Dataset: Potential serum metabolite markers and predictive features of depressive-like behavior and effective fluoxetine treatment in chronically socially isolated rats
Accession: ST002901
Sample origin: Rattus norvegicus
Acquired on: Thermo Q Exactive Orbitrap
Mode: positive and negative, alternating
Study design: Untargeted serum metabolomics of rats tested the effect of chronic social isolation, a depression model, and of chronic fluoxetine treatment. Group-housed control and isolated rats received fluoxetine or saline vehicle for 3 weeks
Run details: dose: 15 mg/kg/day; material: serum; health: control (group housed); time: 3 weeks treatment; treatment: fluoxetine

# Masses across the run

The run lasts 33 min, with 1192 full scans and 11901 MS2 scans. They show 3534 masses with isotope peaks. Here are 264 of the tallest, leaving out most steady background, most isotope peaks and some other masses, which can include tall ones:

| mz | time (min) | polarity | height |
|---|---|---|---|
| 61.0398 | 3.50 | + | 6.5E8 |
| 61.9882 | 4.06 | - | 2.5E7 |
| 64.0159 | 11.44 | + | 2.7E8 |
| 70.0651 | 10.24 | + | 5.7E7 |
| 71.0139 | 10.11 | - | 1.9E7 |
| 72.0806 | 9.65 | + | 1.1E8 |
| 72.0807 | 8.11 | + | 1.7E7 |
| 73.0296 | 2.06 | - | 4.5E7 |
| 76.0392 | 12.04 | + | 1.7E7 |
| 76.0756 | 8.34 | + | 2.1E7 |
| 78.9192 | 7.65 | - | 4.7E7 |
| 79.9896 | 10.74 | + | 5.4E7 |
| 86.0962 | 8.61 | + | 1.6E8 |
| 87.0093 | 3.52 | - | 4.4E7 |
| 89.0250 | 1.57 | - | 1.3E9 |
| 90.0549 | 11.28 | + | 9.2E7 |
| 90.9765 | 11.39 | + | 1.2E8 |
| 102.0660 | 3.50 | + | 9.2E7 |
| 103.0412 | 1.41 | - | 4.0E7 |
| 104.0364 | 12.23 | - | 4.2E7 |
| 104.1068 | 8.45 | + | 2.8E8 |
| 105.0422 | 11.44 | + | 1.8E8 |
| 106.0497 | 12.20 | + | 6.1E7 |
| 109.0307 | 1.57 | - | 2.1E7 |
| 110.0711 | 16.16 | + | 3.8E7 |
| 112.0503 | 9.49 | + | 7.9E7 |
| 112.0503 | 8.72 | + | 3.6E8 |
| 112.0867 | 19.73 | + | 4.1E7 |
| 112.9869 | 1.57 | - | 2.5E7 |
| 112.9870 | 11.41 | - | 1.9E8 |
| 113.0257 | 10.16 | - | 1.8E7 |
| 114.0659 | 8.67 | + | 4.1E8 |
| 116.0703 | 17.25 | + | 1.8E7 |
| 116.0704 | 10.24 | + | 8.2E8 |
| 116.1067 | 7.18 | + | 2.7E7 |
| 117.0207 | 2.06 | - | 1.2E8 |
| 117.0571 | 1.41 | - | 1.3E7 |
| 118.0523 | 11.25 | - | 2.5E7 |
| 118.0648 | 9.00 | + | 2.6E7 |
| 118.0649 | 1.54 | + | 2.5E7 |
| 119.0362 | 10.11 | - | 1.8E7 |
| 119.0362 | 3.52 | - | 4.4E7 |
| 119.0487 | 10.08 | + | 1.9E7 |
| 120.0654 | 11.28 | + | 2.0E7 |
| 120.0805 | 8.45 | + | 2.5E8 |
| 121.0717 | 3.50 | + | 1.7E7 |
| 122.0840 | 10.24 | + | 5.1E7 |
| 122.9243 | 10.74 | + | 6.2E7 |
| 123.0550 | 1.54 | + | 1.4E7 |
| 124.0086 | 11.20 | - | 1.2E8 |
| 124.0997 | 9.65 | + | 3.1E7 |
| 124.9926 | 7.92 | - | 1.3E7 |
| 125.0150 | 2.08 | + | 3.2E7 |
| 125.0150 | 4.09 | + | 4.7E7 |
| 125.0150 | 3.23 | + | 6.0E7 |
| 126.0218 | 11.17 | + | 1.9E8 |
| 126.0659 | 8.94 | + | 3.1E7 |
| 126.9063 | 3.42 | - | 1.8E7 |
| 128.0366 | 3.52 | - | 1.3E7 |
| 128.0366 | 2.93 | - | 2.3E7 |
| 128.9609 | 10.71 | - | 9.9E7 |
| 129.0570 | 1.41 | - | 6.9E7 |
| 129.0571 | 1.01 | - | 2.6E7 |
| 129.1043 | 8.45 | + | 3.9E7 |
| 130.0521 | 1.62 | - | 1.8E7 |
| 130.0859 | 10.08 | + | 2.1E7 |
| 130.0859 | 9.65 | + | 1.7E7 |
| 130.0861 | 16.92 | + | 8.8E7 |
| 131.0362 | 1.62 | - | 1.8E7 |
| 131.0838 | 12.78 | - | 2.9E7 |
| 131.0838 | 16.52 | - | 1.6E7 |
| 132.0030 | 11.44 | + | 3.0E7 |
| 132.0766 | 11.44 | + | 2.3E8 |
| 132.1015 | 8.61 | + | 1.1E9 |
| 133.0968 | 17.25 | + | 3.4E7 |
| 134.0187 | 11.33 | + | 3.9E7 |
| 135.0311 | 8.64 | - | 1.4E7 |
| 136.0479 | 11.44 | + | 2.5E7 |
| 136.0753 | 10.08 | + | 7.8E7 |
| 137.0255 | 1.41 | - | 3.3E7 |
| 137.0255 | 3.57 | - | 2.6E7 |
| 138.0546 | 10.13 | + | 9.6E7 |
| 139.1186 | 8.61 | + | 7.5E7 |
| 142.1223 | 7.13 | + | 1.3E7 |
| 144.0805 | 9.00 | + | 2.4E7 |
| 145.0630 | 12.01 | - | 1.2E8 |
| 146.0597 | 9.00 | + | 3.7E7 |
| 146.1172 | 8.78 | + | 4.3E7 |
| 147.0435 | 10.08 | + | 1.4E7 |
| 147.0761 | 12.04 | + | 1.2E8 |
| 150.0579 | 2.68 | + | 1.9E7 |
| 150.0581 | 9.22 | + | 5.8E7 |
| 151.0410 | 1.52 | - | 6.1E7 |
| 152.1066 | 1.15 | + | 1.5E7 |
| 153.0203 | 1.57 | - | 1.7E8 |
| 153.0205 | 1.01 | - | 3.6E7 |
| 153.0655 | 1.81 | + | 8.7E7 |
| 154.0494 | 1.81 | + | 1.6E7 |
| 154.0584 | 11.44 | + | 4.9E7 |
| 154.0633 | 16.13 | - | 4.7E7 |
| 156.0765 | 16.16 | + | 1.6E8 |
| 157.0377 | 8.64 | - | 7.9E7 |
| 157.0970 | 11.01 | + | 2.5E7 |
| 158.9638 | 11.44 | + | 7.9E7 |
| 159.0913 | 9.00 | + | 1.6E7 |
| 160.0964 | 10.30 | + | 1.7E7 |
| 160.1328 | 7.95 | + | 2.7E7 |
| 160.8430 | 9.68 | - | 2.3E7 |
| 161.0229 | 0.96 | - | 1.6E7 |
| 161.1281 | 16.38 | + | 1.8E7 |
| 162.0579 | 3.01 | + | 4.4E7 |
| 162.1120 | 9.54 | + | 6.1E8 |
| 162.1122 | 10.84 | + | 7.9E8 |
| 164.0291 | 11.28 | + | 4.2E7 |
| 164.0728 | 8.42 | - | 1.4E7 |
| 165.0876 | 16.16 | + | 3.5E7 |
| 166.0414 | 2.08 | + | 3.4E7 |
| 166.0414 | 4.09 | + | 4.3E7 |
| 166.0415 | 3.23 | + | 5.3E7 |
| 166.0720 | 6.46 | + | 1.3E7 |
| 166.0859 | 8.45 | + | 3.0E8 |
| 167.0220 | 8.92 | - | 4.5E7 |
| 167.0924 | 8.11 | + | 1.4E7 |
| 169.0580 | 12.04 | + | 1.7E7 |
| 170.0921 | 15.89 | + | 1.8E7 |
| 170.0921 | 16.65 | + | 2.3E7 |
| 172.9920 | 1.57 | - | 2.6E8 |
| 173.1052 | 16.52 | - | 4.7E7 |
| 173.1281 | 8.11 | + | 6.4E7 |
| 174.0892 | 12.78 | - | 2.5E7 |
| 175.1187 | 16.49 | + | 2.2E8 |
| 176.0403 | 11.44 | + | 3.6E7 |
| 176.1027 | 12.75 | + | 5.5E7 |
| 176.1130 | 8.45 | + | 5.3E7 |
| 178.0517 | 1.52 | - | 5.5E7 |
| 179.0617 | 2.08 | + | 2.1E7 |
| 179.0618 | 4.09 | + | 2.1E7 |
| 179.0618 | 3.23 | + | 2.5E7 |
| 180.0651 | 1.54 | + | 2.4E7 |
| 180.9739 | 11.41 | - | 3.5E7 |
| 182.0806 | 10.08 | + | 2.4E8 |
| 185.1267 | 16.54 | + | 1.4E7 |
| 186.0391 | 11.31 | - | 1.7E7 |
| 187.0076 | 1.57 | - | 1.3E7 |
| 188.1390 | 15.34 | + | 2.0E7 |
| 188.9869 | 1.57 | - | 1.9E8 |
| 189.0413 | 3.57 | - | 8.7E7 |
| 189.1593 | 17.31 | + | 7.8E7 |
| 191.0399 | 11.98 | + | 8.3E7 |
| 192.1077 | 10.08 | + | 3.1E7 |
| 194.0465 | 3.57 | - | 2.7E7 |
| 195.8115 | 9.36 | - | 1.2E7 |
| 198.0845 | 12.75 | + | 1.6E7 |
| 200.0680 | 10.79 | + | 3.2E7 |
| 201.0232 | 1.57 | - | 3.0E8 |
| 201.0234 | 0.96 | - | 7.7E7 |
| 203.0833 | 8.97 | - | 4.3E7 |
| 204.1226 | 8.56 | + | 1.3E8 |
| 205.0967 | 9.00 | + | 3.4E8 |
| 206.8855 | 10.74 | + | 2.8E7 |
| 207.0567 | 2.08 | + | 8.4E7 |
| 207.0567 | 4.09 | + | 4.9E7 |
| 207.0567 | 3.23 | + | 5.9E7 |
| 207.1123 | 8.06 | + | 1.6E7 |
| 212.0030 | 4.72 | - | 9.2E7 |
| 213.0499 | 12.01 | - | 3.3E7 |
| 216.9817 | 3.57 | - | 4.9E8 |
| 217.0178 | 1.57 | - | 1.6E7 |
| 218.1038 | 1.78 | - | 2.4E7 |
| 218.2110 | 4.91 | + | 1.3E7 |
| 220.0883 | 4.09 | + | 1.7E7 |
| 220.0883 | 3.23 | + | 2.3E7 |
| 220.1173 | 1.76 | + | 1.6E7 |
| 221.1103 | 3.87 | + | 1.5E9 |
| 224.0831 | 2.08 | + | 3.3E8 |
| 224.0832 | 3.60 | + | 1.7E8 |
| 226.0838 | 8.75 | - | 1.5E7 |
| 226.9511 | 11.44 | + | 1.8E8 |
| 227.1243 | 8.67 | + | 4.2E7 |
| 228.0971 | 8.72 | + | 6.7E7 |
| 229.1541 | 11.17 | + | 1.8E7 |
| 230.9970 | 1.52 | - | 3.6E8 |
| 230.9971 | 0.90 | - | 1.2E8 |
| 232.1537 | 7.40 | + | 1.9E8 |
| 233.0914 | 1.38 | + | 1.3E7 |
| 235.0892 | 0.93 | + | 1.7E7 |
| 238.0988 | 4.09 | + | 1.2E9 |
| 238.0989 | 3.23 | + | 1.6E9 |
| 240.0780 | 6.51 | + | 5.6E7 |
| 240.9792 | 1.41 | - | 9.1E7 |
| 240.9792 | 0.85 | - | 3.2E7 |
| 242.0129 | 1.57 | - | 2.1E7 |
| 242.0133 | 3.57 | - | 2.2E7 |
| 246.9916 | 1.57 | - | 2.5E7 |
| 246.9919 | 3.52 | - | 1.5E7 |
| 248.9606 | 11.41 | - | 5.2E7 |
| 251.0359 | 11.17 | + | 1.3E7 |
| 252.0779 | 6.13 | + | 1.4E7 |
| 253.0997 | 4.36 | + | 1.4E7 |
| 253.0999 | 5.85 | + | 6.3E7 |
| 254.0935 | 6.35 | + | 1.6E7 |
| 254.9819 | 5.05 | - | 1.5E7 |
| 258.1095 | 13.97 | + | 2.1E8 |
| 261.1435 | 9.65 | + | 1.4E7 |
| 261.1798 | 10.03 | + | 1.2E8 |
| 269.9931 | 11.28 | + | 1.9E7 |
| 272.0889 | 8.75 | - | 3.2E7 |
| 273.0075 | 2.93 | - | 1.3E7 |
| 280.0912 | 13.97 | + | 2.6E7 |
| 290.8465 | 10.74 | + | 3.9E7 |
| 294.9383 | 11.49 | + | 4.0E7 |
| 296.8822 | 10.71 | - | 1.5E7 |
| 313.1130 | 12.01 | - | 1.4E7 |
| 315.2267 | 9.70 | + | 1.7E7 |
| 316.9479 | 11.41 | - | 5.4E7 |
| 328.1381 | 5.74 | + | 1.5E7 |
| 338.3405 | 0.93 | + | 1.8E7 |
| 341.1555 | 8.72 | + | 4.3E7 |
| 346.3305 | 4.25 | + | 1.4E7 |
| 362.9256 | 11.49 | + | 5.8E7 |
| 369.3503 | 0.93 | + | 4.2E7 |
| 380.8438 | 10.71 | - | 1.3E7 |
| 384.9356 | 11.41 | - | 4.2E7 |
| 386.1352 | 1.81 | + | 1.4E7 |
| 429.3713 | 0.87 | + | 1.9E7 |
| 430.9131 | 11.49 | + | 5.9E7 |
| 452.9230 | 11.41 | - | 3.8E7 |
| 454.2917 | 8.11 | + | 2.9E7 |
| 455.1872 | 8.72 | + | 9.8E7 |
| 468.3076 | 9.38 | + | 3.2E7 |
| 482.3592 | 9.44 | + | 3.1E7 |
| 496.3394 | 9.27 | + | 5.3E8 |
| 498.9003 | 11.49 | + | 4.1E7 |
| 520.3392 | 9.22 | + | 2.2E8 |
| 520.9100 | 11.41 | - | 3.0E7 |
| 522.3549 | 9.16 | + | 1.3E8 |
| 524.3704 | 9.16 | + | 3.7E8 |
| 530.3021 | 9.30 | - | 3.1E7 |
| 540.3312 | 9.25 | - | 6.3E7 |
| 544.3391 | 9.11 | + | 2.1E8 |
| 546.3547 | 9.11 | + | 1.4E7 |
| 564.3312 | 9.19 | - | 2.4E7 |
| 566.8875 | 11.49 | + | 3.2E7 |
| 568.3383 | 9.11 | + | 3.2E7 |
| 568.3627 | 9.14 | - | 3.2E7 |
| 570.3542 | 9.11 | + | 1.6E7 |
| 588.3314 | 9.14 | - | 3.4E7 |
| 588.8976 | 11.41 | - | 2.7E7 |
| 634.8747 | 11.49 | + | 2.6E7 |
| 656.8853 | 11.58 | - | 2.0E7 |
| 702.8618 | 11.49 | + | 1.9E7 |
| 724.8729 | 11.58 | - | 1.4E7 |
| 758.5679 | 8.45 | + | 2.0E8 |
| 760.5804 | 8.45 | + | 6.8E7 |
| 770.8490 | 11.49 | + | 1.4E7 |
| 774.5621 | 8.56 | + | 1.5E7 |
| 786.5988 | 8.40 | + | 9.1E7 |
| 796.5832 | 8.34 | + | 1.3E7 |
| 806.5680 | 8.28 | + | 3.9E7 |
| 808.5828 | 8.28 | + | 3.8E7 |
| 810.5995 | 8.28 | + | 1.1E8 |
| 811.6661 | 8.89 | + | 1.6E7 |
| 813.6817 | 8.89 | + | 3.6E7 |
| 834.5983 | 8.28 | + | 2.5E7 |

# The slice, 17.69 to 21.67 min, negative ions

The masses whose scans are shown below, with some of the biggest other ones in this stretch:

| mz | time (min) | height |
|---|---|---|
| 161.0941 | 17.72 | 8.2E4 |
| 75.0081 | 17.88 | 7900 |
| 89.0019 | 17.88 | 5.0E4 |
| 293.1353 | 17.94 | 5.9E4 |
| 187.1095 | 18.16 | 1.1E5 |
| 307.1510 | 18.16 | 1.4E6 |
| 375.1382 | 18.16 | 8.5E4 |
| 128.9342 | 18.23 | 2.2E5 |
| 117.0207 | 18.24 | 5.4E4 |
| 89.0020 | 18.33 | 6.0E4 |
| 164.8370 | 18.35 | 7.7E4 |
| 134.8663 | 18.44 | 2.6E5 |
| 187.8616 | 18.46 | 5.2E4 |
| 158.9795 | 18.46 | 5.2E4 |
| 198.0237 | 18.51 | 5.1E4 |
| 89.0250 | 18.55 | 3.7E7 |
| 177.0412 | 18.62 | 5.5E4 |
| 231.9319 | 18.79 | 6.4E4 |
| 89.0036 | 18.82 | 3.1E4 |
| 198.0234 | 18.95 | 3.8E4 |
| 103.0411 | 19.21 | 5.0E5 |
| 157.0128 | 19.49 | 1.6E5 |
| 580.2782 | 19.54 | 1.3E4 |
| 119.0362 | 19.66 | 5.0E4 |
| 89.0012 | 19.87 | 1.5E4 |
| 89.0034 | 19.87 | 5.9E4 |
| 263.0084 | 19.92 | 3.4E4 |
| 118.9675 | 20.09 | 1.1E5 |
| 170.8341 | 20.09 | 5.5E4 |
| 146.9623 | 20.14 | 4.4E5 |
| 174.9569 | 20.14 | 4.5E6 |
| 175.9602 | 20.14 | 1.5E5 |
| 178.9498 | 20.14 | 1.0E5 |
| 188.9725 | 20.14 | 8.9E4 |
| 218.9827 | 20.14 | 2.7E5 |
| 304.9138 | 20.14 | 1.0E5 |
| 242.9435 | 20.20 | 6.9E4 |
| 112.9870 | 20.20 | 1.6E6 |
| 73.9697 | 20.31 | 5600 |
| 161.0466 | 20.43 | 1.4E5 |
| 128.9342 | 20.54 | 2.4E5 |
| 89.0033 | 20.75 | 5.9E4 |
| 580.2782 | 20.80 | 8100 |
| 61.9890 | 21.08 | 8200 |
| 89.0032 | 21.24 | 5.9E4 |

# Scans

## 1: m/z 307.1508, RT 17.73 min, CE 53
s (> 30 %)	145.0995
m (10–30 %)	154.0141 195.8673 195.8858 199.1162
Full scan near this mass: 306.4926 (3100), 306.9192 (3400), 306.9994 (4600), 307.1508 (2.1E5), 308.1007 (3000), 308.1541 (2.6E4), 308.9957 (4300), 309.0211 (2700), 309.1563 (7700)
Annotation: Ion C12H23N2O7-, likely [M-H]- of C12H24N2O7; structure open. This scan alone may not settle the call. Confidence 0.73.
Structure candidates for C12H24N2O7 [M-H]-, most likely first:
- 0.44 fructosyl-lysine, NC(CCCCNCC(=O)C(O)C(O)C(O)CO)C(=O)O
- 0.07 NCCCCC(NC1OC(CO)C(O)C(O)C1O)C(=O)O
- 0.07 NCCCCC(NCC1(O)OCC(O)C(O)C1O)C(=O)O
- 0.04 e-Fructoselysine, NC(CCCCNCC1(O)OC(CO)C(O)C1O)C(=O)O
- 0.38 none of these
Peak formulas, by exact mass:
- 145.0995: C6H13N2O2- loss of C6H10O5
- 154.0141: C6H4NO4-

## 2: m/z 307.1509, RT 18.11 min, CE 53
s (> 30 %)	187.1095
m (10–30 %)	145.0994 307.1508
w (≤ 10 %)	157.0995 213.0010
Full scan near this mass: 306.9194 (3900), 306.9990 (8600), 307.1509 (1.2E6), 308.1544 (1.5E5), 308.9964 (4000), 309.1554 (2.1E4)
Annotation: Ion C12H23N2O7-, likely [M-H]- of C12H24N2O7; structure open. Confidence 0.97.
Structure candidates for C12H24N2O7 [M-H]-, most likely first:
- 0.16 NC(CCCCNC1OC(CO)C(O)C(O)C1O)C(=O)O
- 0.12 fructosyl-lysine, NC(CCCCNCC(=O)C(O)C(O)C(O)CO)C(=O)O
- 0.07 NC(CCCCNC(C=O)C(O)C(O)C(O)CO)C(=O)O
- 0.65 none of these
Peak formulas, by exact mass:
- 145.0994: C6H13N2O2- loss of C6H10O5
- 157.0995: C7H13N2O2- loss of C5H10O5
- 187.1095: C8H15N2O3- loss of C4H8O4
- 307.1508: C12H23N2O7- (precursor)

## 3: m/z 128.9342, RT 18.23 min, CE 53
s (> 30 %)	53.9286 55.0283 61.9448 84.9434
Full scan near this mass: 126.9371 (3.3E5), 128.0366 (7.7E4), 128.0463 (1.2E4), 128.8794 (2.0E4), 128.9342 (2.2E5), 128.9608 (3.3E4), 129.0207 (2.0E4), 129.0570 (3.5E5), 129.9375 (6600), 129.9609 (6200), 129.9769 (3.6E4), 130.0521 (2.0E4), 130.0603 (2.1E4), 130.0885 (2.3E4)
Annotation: Reads as inorganic or metal-containing ion. Confidence 0.65. The spectrum may be mixed.

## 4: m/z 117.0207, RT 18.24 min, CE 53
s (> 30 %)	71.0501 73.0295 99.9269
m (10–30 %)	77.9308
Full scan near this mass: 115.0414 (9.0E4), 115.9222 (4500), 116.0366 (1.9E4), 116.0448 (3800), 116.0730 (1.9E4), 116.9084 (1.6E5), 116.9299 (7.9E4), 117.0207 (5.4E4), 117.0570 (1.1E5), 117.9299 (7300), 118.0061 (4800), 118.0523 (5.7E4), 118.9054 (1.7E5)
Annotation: Tentative composition C5HN4-. This ion alone may not settle the call. The spectrum may be mixed.

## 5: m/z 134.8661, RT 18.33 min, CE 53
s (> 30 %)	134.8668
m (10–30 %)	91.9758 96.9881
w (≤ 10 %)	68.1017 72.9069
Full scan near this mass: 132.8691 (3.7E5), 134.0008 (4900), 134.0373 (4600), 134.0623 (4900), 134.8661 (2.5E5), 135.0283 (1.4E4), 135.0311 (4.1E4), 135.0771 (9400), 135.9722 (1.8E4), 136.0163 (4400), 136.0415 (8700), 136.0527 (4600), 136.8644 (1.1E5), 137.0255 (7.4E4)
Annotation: Reads as inorganic or metal-containing ion. Confidence 0.65.

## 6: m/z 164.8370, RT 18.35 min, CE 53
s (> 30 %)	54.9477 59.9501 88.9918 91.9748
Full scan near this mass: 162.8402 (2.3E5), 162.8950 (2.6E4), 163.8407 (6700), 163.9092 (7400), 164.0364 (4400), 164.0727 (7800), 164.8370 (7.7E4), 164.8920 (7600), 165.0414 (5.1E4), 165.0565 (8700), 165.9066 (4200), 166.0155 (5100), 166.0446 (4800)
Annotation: Reads as inorganic or metal-containing ion. Confidence 0.65.

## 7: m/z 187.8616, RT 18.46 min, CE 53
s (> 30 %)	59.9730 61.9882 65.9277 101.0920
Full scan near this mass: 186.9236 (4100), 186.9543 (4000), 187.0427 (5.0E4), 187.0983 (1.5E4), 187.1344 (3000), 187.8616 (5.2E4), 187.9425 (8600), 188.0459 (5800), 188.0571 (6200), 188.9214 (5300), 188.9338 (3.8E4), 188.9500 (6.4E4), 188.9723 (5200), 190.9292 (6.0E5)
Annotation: Reads as inorganic or metal-containing ion. Confidence 0.65.

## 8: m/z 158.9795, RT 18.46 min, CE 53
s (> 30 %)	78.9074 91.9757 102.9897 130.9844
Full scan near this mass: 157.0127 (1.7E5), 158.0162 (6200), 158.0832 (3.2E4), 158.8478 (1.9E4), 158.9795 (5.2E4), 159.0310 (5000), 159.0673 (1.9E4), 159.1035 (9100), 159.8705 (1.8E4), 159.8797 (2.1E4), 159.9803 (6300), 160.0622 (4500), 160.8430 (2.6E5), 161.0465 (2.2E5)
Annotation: Reads as inorganic or metal-containing ion. Confidence 0.65.

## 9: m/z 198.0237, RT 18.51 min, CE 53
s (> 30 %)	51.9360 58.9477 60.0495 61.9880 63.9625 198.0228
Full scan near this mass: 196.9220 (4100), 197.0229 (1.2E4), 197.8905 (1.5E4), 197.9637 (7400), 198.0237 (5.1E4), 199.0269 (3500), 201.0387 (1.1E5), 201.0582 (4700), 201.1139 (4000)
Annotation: Reads as inorganic or metal-containing ion. Confidence 0.65.

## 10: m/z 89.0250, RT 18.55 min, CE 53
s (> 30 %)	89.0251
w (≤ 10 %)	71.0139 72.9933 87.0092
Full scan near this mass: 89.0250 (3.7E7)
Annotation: Ion C3H5O3-, likely [M-H]- of C3H6O3; structure open. Confidence 0.84.
Structure candidates for C3H6O3 [M-H]-, most likely first:
- 0.17 Lactic acid, CC(O)C(=O)O
- 0.08 1,1-dihydroxypropan-2-one, CC(=O)C(O)O
- 0.06 Dihydroxyacetone, O=C(CO)CO
- 0.05 prop-2-ene-1,1,2-triol, C=C(O)C(O)O
- 0.04 3,3-dihydroxypropanal, O=CCC(O)O
- 0.60 none of these
Peak formulas, by exact mass:
- 71.0139: C3H3O2- loss of H2O
- 72.9933: C2HO3- loss of CH4
- 89.0251: C3H5O3- (precursor)

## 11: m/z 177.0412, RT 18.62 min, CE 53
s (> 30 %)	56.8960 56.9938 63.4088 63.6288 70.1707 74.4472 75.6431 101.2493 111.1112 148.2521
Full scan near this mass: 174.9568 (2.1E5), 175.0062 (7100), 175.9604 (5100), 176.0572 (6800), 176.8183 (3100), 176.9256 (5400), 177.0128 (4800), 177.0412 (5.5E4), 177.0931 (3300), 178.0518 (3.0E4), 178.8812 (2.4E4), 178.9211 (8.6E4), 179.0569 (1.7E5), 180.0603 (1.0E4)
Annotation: Tentative composition C7H5N4O2-. Some main peaks are unassigned, so the spectrum may be mixed.

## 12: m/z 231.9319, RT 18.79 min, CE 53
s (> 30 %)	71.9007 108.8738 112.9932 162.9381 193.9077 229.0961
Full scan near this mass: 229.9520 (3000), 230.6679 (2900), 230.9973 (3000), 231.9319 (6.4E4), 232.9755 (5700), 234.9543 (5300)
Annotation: Reads as inorganic or metal-containing ion. Confidence 0.65.

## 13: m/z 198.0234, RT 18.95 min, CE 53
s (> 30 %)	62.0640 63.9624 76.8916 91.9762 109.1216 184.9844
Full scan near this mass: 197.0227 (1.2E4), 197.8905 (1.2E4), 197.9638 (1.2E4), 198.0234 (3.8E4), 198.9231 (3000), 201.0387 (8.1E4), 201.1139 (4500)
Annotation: Reads as inorganic or metal-containing ion. Confidence 0.65.

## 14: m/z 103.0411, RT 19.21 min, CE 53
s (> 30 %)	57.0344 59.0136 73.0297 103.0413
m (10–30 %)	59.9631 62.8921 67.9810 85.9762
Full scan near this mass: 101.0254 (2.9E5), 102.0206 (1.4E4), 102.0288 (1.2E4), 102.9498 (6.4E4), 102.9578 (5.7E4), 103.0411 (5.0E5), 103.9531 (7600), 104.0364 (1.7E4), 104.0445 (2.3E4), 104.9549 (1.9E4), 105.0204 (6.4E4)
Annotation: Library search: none. No confident formula.

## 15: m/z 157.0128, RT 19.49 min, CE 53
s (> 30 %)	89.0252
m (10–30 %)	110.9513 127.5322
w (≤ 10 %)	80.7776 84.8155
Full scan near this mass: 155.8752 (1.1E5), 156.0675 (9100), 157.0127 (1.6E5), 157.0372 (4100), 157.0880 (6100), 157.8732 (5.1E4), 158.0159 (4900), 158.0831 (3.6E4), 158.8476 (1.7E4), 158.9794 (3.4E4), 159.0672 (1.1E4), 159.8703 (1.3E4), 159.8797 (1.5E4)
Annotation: Tentative composition C5H2N4NaO-. This ion alone may not settle the call. Some main peaks are unassigned, so the spectrum may be mixed.

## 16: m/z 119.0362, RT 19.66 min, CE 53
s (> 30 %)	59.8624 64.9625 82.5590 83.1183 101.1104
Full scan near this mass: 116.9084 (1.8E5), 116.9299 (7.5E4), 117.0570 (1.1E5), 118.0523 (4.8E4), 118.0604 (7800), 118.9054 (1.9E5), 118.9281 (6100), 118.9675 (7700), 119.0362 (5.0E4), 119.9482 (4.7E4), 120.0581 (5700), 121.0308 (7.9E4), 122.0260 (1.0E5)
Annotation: Tentative composition C5H3N4-. Some main peaks are unassigned, so the spectrum may be mixed. The spectrum may be mixed.

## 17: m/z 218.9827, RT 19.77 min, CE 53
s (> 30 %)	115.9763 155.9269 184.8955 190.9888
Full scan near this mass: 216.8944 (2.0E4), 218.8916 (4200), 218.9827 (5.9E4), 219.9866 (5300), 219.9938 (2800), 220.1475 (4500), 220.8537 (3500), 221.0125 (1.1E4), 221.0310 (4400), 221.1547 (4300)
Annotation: Reads as inorganic or metal-containing ion. Confidence 0.65.

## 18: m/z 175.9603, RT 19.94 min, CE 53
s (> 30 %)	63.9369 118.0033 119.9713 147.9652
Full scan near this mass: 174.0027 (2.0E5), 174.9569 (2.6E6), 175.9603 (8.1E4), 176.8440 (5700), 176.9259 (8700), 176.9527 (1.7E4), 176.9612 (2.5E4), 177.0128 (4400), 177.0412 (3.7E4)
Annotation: Reads as inorganic or metal-containing ion. Confidence 0.65.

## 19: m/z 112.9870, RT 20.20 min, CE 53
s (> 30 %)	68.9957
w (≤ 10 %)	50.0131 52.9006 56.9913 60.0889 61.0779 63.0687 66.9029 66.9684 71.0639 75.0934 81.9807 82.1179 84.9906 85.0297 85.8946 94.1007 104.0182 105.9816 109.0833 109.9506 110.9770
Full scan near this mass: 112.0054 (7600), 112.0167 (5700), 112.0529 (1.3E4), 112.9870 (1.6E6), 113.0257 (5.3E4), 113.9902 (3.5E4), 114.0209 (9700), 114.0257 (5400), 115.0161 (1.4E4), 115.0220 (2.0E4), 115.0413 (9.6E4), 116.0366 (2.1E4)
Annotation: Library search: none. No confident formula.

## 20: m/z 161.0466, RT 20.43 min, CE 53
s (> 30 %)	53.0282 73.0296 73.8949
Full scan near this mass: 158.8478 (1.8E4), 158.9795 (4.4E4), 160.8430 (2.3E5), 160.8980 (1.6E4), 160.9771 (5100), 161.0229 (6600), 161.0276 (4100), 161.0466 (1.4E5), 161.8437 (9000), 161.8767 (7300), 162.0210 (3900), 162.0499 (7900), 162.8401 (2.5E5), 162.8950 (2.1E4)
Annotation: Tentative composition C7H5N4O-. The spectrum may be mixed.

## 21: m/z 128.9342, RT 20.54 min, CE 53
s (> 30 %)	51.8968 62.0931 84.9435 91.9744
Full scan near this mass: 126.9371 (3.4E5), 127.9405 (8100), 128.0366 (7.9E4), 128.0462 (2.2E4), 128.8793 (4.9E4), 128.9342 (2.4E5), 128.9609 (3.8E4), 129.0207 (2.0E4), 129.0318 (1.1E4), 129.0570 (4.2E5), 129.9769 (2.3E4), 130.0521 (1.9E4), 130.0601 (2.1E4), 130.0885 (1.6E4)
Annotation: Reads as inorganic or metal-containing ion. Confidence 0.65. The spectrum may be mixed.

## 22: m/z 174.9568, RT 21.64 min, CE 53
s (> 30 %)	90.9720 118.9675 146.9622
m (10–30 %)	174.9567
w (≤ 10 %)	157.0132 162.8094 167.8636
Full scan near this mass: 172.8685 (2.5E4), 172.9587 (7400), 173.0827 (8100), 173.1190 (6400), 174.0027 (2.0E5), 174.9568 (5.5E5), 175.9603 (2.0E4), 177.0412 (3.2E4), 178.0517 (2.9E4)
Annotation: Reads as calcium adduct ion (CaC3H3O6-). Confidence 0.89.

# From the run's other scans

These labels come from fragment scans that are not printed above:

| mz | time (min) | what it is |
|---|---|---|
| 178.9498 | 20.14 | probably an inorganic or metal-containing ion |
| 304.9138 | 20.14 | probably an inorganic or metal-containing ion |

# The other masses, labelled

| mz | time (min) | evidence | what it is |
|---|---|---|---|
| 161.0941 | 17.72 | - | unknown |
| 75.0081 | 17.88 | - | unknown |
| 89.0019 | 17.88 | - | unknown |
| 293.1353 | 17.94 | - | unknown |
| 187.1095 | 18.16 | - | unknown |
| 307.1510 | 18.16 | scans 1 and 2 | probably C12H24N2O7 [M-H]- |
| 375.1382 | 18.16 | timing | probably [M-H+HCOONa]- of the molecule that gives 307.1510 (C12H24N2O7) |
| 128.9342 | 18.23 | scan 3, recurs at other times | probably an inorganic or metal-containing ion (perhaps background, or a peak's tail) |
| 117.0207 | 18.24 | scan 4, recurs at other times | tentatively C5HN4- (the spectrum may be mixed) (perhaps background, or a peak's tail) |
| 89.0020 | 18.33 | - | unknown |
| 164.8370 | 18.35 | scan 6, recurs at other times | probably an inorganic or metal-containing ion (perhaps background, or a peak's tail) |
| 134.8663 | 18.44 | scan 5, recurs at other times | probably an inorganic or metal-containing ion (perhaps background, or a peak's tail) |
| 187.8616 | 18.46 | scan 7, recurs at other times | probably an inorganic or metal-containing ion (perhaps background, or a peak's tail) |
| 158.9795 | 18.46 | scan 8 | probably an inorganic or metal-containing ion |
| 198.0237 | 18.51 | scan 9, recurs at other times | probably an inorganic or metal-containing ion (perhaps background, or a peak's tail) |
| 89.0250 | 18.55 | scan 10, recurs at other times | probably C3H6O3 [M-H]- (perhaps background, or a peak's tail) |
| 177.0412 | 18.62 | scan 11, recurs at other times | tentatively C7H5N4O2- (the spectrum may be mixed) (perhaps background, or a peak's tail) |
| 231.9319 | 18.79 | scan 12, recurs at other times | probably an inorganic or metal-containing ion (perhaps background, or a peak's tail) |
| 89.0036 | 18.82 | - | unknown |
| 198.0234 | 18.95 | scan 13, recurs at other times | probably an inorganic or metal-containing ion (perhaps background, or a peak's tail) |
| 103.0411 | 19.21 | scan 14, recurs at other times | unknown (perhaps background, or a peak's tail) |
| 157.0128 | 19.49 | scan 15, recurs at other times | tentatively C5H2N4NaO- (the spectrum may be mixed) (perhaps background, or a peak's tail) |
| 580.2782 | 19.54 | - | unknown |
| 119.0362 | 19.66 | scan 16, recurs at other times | tentatively C5H3N4- (the spectrum may be mixed) (perhaps background, or a peak's tail) |
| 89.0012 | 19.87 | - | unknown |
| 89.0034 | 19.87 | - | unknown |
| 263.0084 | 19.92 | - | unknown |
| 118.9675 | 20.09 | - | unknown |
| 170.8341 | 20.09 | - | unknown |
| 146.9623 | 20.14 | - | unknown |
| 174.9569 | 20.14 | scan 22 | probably a calcium adduct ion |
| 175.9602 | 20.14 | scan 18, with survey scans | probably an isotope peak of 174.9569 |
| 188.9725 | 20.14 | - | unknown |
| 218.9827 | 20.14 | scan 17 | probably an inorganic or metal-containing ion |
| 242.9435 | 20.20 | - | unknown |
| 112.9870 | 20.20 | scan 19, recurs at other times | unknown (perhaps background, or a peak's tail) |
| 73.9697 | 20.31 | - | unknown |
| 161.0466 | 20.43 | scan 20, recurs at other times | tentatively C7H5N4O- (the spectrum may be mixed) (perhaps background, or a peak's tail) |
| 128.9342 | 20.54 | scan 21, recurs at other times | probably an inorganic or metal-containing ion (perhaps background, or a peak's tail) |
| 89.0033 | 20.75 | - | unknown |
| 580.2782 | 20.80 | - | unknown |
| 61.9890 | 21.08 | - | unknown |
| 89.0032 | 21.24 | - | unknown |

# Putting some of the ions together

- At 18.16 min, 2 masses probably come from one molecule, C12H24N2O7: 307.1510 [M-H]- and 375.1382 [M-H+HCOONa]-.